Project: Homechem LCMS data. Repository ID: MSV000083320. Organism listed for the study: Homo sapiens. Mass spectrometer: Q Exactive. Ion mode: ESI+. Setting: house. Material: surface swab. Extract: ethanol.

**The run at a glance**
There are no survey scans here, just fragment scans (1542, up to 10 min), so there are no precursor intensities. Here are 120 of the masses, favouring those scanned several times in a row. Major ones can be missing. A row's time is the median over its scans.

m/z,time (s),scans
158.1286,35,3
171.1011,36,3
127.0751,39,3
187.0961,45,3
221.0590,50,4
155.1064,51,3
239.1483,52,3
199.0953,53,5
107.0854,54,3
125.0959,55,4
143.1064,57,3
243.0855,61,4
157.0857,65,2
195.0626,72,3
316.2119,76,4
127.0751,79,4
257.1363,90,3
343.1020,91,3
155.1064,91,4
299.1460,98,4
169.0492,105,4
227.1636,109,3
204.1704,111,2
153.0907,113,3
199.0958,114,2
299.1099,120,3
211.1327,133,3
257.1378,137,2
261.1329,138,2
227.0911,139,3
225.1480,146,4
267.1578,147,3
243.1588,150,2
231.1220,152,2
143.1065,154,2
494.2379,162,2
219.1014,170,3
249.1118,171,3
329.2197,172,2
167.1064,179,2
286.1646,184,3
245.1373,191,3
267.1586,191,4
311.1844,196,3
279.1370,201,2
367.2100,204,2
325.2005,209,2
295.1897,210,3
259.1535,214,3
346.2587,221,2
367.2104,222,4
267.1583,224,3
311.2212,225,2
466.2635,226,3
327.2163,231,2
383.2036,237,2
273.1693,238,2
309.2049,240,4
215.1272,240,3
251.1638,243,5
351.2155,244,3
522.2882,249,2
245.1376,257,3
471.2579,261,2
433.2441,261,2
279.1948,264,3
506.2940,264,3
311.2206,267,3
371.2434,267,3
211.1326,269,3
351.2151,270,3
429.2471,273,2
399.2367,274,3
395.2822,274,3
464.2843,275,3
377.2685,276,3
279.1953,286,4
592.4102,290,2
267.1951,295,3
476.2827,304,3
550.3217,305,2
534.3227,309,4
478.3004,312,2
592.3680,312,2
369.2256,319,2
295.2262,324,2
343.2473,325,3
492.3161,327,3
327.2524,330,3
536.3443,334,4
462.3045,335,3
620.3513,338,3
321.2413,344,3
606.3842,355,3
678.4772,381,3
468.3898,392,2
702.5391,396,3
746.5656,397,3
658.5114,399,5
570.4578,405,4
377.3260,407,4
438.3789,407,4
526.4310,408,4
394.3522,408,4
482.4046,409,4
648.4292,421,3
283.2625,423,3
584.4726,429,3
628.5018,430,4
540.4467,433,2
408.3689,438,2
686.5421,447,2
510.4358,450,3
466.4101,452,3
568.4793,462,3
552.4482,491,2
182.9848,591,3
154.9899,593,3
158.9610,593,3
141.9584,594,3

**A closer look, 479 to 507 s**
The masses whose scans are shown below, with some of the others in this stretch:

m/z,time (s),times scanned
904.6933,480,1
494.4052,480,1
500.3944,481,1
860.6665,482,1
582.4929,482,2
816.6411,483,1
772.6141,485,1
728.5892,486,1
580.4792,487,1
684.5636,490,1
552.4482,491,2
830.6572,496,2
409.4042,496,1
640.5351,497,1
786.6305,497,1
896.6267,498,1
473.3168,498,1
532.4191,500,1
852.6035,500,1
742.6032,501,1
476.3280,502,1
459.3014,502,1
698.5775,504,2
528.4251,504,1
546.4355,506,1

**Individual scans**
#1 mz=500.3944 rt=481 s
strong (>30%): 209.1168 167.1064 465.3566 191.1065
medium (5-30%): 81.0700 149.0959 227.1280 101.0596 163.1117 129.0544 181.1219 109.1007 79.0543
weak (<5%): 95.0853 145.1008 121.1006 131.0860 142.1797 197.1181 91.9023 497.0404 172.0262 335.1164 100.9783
C28H54NO6+; most likely C28H50O6 as [M+NH4]+. No structure assigned. (p = 0.97).
Peak assignments:
- m/z 79.0543 C6H7+
- m/z 81.0700 C6H9+
- m/z 95.0853 C7H11+
- m/z 101.0596 C5H9O2+
- m/z 109.1007 C8H13+
- m/z 121.1006 C9H13+
- m/z 129.0544 C6H9O3+
- m/z 131.0860 C10H11+
- m/z 145.1008 C11H13+
- m/z 149.0959 C10H13O+
- m/z 163.1117 C11H15O+
- m/z 167.1064 C10H15O2+
- m/z 181.1219 C11H17O2+
- m/z 191.1065 C12H15O2+
- m/z 209.1168 C12H17O3+
- m/z 227.1280 C12H19O4+
- m/z 465.3566 C28H49O5+ (H2O + NH3 lost)

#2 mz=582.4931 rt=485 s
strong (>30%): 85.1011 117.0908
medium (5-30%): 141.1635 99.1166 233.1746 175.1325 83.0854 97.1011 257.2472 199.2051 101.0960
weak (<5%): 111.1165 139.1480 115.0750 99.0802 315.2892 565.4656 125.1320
C31H68NO8+; most likely C31H64O8 as [M+NH4]+. No structure assigned. (p = 0.95).
Chance of each structure for C31H64O8 [M+NH4]+:
- CCCCCCCCCCOCC(C)OCC(C)OCC(C)OCC(C)OCC(C)OCC(C)OCC(C)O (in silico), p=0.19
- other, p=0.81
Peak assignments:
- m/z 83.0854 C6H11+
- m/z 85.1011 C6H13+
- m/z 97.1011 C7H13+
- m/z 99.1166 C7H15+
- m/z 101.0960 C6H13O+
- m/z 111.1165 C8H15+
- m/z 117.0908 C6H13O2+
- m/z 141.1635 C10H21+
- m/z 175.1325 C9H19O3+
- m/z 199.2051 C13H27O+
- m/z 233.1746 C12H25O4+
- m/z 257.2472 C16H33O2+

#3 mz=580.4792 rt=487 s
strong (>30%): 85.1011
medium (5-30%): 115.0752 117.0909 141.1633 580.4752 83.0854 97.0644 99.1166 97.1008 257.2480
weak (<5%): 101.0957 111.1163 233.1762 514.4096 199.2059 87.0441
Ion formula probably C31H66NO8+. This scan alone may not settle the call. (p = 0.58).
Peak assignments:
- m/z 83.0854 C6H11+
- m/z 85.1011 C6H13+
- m/z 97.0644 C6H9O+
- m/z 97.1008 C7H13+
- m/z 99.1166 C7H15+
- m/z 101.0957 C6H13O+
- m/z 115.0752 C6H11O2+
- m/z 117.0909 C6H13O2+
- m/z 141.1633 C10H21+
- m/z 257.2480 C16H33O2+
- m/z 580.4752 C31H66NO8+ precursor

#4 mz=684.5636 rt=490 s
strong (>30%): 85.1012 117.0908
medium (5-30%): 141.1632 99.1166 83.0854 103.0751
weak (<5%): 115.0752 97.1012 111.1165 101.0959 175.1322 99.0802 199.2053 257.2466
Ion formula probably C36H78NO10+. This scan alone may not settle the call. (p = 0.71).
Peak assignments:
- m/z 83.0854 C6H11+
- m/z 85.1012 C6H13+
- m/z 97.1012 C7H13+
- m/z 99.1166 C7H15+
- m/z 103.0751 C5H11O2+
- m/z 111.1165 C8H15+
- m/z 115.0752 C6H11O2+
- m/z 117.0908 C6H13O2+
- m/z 141.1632 C10H21+

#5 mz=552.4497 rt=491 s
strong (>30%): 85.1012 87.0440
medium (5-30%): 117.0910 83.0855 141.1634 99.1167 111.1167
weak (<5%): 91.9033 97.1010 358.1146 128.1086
Small ions: 141.1634 C10H21+, 117.0910 C6H13O2+, 111.1167 C8H15+, 99.1167 C7H15+, 87.0440 C4H7O2+, 85.1012 C6H13+, 83.0855 C6H11+. Candidate ion formulas, none certain: C35H58N3O2+ 0.08. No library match.

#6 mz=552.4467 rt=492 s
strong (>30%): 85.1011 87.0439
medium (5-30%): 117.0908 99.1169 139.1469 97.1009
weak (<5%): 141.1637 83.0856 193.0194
Tentatively C=CCOCCOCCOCCOCCOCCOCCOCCOCCCCCCCCCCCC or a related isomer (C29H58O8, [M+NH4]+). This scan alone may not settle the call. (p = 0.57).
Peak assignments:
- m/z 83.0856 C6H11+
- m/z 85.1011 C6H13+
- m/z 87.0439 C4H7O2+
- m/z 97.1009 C7H13+
- m/z 99.1169 C7H15+
- m/z 117.0908 C6H13O2+
- m/z 141.1637 C10H21+

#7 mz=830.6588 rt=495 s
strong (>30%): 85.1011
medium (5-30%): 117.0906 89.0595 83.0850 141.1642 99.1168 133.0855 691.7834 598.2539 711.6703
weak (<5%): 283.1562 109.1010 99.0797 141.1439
C43H92NO13+; most likely C43H88O13 as [M+NH4]+. No structure assigned. This scan alone may not settle the call. (p = 0.76).
Peak assignments:
- m/z 83.0850 C6H11+
- m/z 85.1011 C6H13+
- m/z 89.0595 C4H9O2+
- m/z 99.0797 C6H11O+
- m/z 99.1168 C7H15+
- m/z 109.1010 C8H13+
- m/z 117.0906 C6H13O2+
- m/z 133.0855 C6H13O3+
- m/z 141.1642 C10H21+

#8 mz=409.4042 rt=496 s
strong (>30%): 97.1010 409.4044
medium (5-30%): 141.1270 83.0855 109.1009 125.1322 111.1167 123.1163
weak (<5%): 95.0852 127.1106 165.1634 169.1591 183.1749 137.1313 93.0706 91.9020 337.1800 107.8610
Candidate ion formulas, none certain: C27H53O2+ 0.70. Top candidate: [M+H]+ of C27H52O2. Assuming C27H53O2+: fragment formulas: 165.1634 C12H21+, 141.1270 C9H17O+, 127.1106 C8H15O+, 125.1322 C9H17+, 123.1163 C9H15+, 111.1167 C8H15+, 109.1009 C8H13+, 97.1010 C7H13+, 95.0852 C7H11+, 83.0855 C6H11+. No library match.

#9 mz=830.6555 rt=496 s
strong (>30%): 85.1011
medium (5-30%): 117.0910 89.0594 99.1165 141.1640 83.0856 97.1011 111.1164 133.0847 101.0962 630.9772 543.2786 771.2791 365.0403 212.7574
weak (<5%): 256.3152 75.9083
C43H92NO13+; most likely C43H88O13 as [M+NH4]+. No structure assigned. This scan alone may not settle the call. (p = 0.88).
Peak assignments:
- m/z 83.0856 C6H11+
- m/z 85.1011 C6H13+
- m/z 89.0594 C4H9O2+
- m/z 97.1011 C7H13+
- m/z 99.1165 C7H15+
- m/z 101.0962 C6H13O+
- m/z 111.1164 C8H15+
- m/z 117.0910 C6H13O2+
- m/z 141.1640 C10H21+

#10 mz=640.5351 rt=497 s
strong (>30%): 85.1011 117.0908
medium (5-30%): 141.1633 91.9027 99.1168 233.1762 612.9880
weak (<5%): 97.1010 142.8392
C34H74NO9+; most likely C34H70O9 as [M+NH4]+. No structure assigned. (p = 0.88).
Chance of each structure for C34H70O9 [M+NH4]+:
- CCCCCCCCCCOCC(C)OCC(C)OCC(C)OCC(C)OCC(C)OCC(C)OCC(C)OCC(C)O (in silico), p=0.19
- other, p=0.81
Peak assignments:
- m/z 85.1011 C6H13+
- m/z 97.1010 C7H13+
- m/z 99.1168 C7H15+
- m/z 117.0908 C6H13O2+
- m/z 141.1633 C10H21+

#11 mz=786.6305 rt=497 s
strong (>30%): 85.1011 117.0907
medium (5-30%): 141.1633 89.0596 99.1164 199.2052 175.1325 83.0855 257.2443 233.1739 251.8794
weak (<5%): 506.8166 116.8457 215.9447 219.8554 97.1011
Ion formula probably C41H88NO12+. This scan alone may not settle the call. (p = 0.63).
Chance of each structure for C41H84O12 [M+NH4]+:
- CCCCCCCCCCCCOCCOCCOCCOCCOCCOCCOCCOCCOCCOCCOCCOCCCCCCC, p=0.24
- CCCCCCCCCCCCCCCCOCCOCCOCCOCCOCCOCCOCCOCCOCCOCCOCCOC(C)C, p=0.06
- other, p=0.70
Peak assignments:
- m/z 83.0855 C6H11+
- m/z 85.1011 C6H13+
- m/z 97.1011 C7H13+
- m/z 99.1164 C7H15+
- m/z 117.0907 C6H13O2+
- m/z 141.1633 C10H21+
- m/z 175.1325 C9H19O3+
- m/z 199.2052 C13H27O+
- m/z 233.1739 C12H25O4+

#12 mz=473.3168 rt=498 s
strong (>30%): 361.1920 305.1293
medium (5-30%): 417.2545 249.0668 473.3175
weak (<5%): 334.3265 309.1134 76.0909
C29H46O3P+; most likely C29H45O3P as [M+H]+. No structure assigned. (p = 0.92).
Chance of each structure for C29H45O3P [M+H]+:
- CC(C)(C)c1ccc(OP(C)(=O)Oc2ccc(C(C)(C)C)cc2C(C)(C)C)c(C(C)(C)C)c1, p=0.25
- bis(2,4-ditert-butylphenyl) methyl phosphite, COP(Oc1ccc(C(C)(C)C)cc1C(C)(C)C)Oc1ccc(C(C)(C)C)cc1C(C)(C)C, p=0.14
- Cc1cc(C(C)(C)C)c(OP(O)Oc2ccc(C(C)(C)C)cc2C(C)(C)C)c(C(C)(C)C)c1, p=0.11
- other, p=0.50
Peak assignments:
- m/z 249.0668 C13H14O3P+
- m/z 305.1293 C17H22O3P+
- m/z 361.1920 C21H30O3P+
- m/z 417.2545 C25H38O3P+ (C4H8 lost)
- m/z 473.3175 C29H46O3P+ precursor

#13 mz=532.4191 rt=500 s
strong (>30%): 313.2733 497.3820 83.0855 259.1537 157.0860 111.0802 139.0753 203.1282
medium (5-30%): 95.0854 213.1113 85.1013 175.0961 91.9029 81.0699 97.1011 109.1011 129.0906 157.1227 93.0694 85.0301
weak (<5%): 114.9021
Ion formula probably C29H58NO7+.
Peak assignments:
- m/z 81.0699 C6H9+
- m/z 83.0855 C6H11+
- m/z 85.1013 C6H13+
- m/z 93.0694 C7H9+
- m/z 95.0854 C7H11+
- m/z 97.1011 C7H13+
- m/z 109.1011 C8H13+
- m/z 111.0802 C7H11O+
- m/z 129.0906 C7H13O2+
- m/z 139.0753 C8H11O2+
- m/z 157.0860 C8H13O3+
- m/z 157.1227 C9H17O2+
- m/z 175.0961 C8H15O4+
- m/z 203.1282 C10H19O4+
- m/z 213.1113 C11H17O4+
- m/z 259.1537 C13H23O5+
- m/z 313.2733 C19H37O3+
- m/z 497.3820 C29H53O6+ (H2O + NH3 lost)

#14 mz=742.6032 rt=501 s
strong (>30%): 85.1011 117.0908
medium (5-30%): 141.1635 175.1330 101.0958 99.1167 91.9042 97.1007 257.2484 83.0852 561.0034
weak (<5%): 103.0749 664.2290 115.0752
C39H84NO11+; most likely C39H80O11 as [M+NH4]+. No structure assigned. (p = 0.80). Class: Organooxygen compounds. This scan alone may not settle the call.
Peak assignments:
- m/z 83.0852 C6H11+
- m/z 85.1011 C6H13+
- m/z 97.1007 C7H13+
- m/z 99.1167 C7H15+
- m/z 101.0958 C6H13O+
- m/z 103.0749 C5H11O2+
- m/z 115.0752 C6H11O2+
- m/z 117.0908 C6H13O2+
- m/z 141.1635 C10H21+
- m/z 175.1330 C9H19O3+

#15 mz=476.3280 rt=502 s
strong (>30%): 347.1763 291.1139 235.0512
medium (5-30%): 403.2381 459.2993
Tentatively bis(2,4-ditert-butylphenyl) hydrogen phosphite, CC(C)(C)c1ccc(OP(O)Oc2ccc(C(C)(C)C)cc2C(C)(C)C)c(C(C)(C)C)c1 (C28H43O3P, [M+NH4]+). (p = 0.57).
Chance of each structure for C28H43O3P [M+NH4]+:
- bis(2,4-ditert-butylphenyl) hydrogen phosphite, CC(C)(C)c1ccc(OP(O)Oc2ccc(C(C)(C)C)cc2C(C)(C)C)c(C(C)(C)C)c1, p=0.57
- other, p=0.43
Peak assignments:
- m/z 235.0512 C12H12O3P+
- m/z 291.1139 C16H20O3P+
- m/z 347.1763 C20H28O3P+
- m/z 403.2381 C24H36O3P+ (C4H11N lost)

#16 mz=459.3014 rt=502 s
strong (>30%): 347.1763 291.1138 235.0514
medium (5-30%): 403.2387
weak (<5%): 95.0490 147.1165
Appears at about the same time as scan 15, and the two masses fit one molecule, C28H43O3P, as [M+NH4]+ there and [M+H]+ here. So this ion is probably C28H44O3P+.
Chance of each structure for C28H43O3P [M+H]+:
- bis(2,4-ditert-butylphenyl) hydrogen phosphite, CC(C)(C)c1ccc(OP(O)Oc2ccc(C(C)(C)C)cc2C(C)(C)C)c(C(C)(C)C)c1, p=0.49
- bis(3,5-ditert-butylphenyl) hydrogen phosphite, CC(C)(C)c1cc(OP(O)Oc2cc(C(C)(C)C)cc(C(C)(C)C)c2)cc(C(C)(C)C)c1, p=0.03
- bis(3,4-ditert-butylphenyl) hydrogen phosphite, CC(C)(C)c1ccc(OP(O)Oc2ccc(C(C)(C)C)c(C(C)(C)C)c2)cc1C(C)(C)C, p=0.03
- other, p=0.45
Peak assignments:
- m/z 235.0514 C12H12O3P+
- m/z 291.1138 C16H20O3P+
- m/z 347.1763 C20H28O3P+
- m/z 403.2387 C24H36O3P+ (C4H8 lost)

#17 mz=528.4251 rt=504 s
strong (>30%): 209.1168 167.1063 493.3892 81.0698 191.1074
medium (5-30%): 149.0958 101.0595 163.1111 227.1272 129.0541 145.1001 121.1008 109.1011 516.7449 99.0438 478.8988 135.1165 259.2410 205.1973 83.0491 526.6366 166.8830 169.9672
C30H58NO6+; most likely C30H54O6 as [M+NH4]+. No structure assigned. (p = 0.93).
Peak assignments:
- m/z 81.0698 C6H9+
- m/z 83.0491 C5H7O+
- m/z 99.0438 C5H7O2+
- m/z 101.0595 C5H9O2+
- m/z 109.1011 C8H13+
- m/z 121.1008 C9H13+
- m/z 129.0541 C6H9O3+
- m/z 135.1165 C10H15+
- m/z 145.1001 C11H13+
- m/z 149.0958 C10H13O+
- m/z 163.1111 C11H15O+
- m/z 167.1063 C10H15O2+
- m/z 209.1168 C12H17O3+
- m/z 227.1272 C12H19O4+
- m/z 259.2410 C19H31+
- m/z 493.3892 C30H53O5+ (H2O + NH3 lost)

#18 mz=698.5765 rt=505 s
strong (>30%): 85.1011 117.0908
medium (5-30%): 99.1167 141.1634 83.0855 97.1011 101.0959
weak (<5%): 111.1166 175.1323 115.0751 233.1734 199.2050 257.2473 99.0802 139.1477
C37H80NO10+; most likely C37H76O10 as [M+NH4]+. No structure assigned. (p = 0.83).
Chance of each structure for C37H76O10 [M+NH4]+:
- CCCCCCCCCCOCC(C)OCC(C)OCC(C)OCC(C)OCC(C)OCC(C)OCC(C)OCC(C)OCC(C)O (in silico), p=0.19
- other, p=0.81
Peak assignments:
- m/z 83.0855 C6H11+
- m/z 85.1011 C6H13+
- m/z 97.1011 C7H13+
- m/z 99.1167 C7H15+
- m/z 101.0959 C6H13O+
- m/z 111.1166 C8H15+
- m/z 117.0908 C6H13O2+
- m/z 141.1634 C10H21+
- m/z 175.1323 C9H19O3+

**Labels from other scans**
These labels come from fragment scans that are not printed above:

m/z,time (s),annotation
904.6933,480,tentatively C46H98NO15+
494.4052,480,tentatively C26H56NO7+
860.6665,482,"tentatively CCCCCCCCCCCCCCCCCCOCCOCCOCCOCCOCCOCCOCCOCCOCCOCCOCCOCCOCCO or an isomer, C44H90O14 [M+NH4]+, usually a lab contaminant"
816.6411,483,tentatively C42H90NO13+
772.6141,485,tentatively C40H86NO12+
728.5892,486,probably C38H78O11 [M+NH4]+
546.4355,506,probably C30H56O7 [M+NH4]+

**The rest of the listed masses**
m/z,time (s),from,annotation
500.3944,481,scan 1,probably C28H50O6 [M+NH4]+
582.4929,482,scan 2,"probably C31H64O8 [M+NH4]+, in a PEG-type series, so probably a contaminant"
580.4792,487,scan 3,tentatively C31H66NO8+
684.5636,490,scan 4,tentatively C36H78NO10+
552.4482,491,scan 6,"tentatively C=CCOCCOCCOCCOCCOCCOCCOCCOCCCCCCCCCCCC or an isomer, C29H58O8 [M+NH4]+, usually a lab contaminant"
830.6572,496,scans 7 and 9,probably C43H88O13 [M+NH4]+
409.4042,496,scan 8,not assigned
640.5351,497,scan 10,probably C34H70O9 [M+NH4]+
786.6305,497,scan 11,tentatively C41H88NO12+
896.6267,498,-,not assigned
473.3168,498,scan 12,probably C29H45O3P [M+H]+
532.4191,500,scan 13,tentatively C29H58NO7+
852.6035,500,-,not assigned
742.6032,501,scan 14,probably C39H80O11 [M+NH4]+
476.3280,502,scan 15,"tentatively bis(2,4-ditert-butylphenyl) hydrogen phosphite, C28H43O3P [M+NH4]+, usually a lab contaminant"
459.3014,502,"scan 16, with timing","probably [M+H]+ of the molecule that gives 476.3280 (C28H43O3P), usually a lab contaminant"
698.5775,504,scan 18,probably C37H76O10 [M+NH4]+
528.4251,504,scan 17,probably C30H54O6 [M+NH4]+

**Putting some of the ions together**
- At 502 s, 2 masses probably come from one molecule, tentatively bis(2,4-ditert-butylphenyl) hydrogen phosphite (C28H43O3P), usually a lab contaminant: 476.3280 [M+NH4]+ and 459.3014 [M+H]+.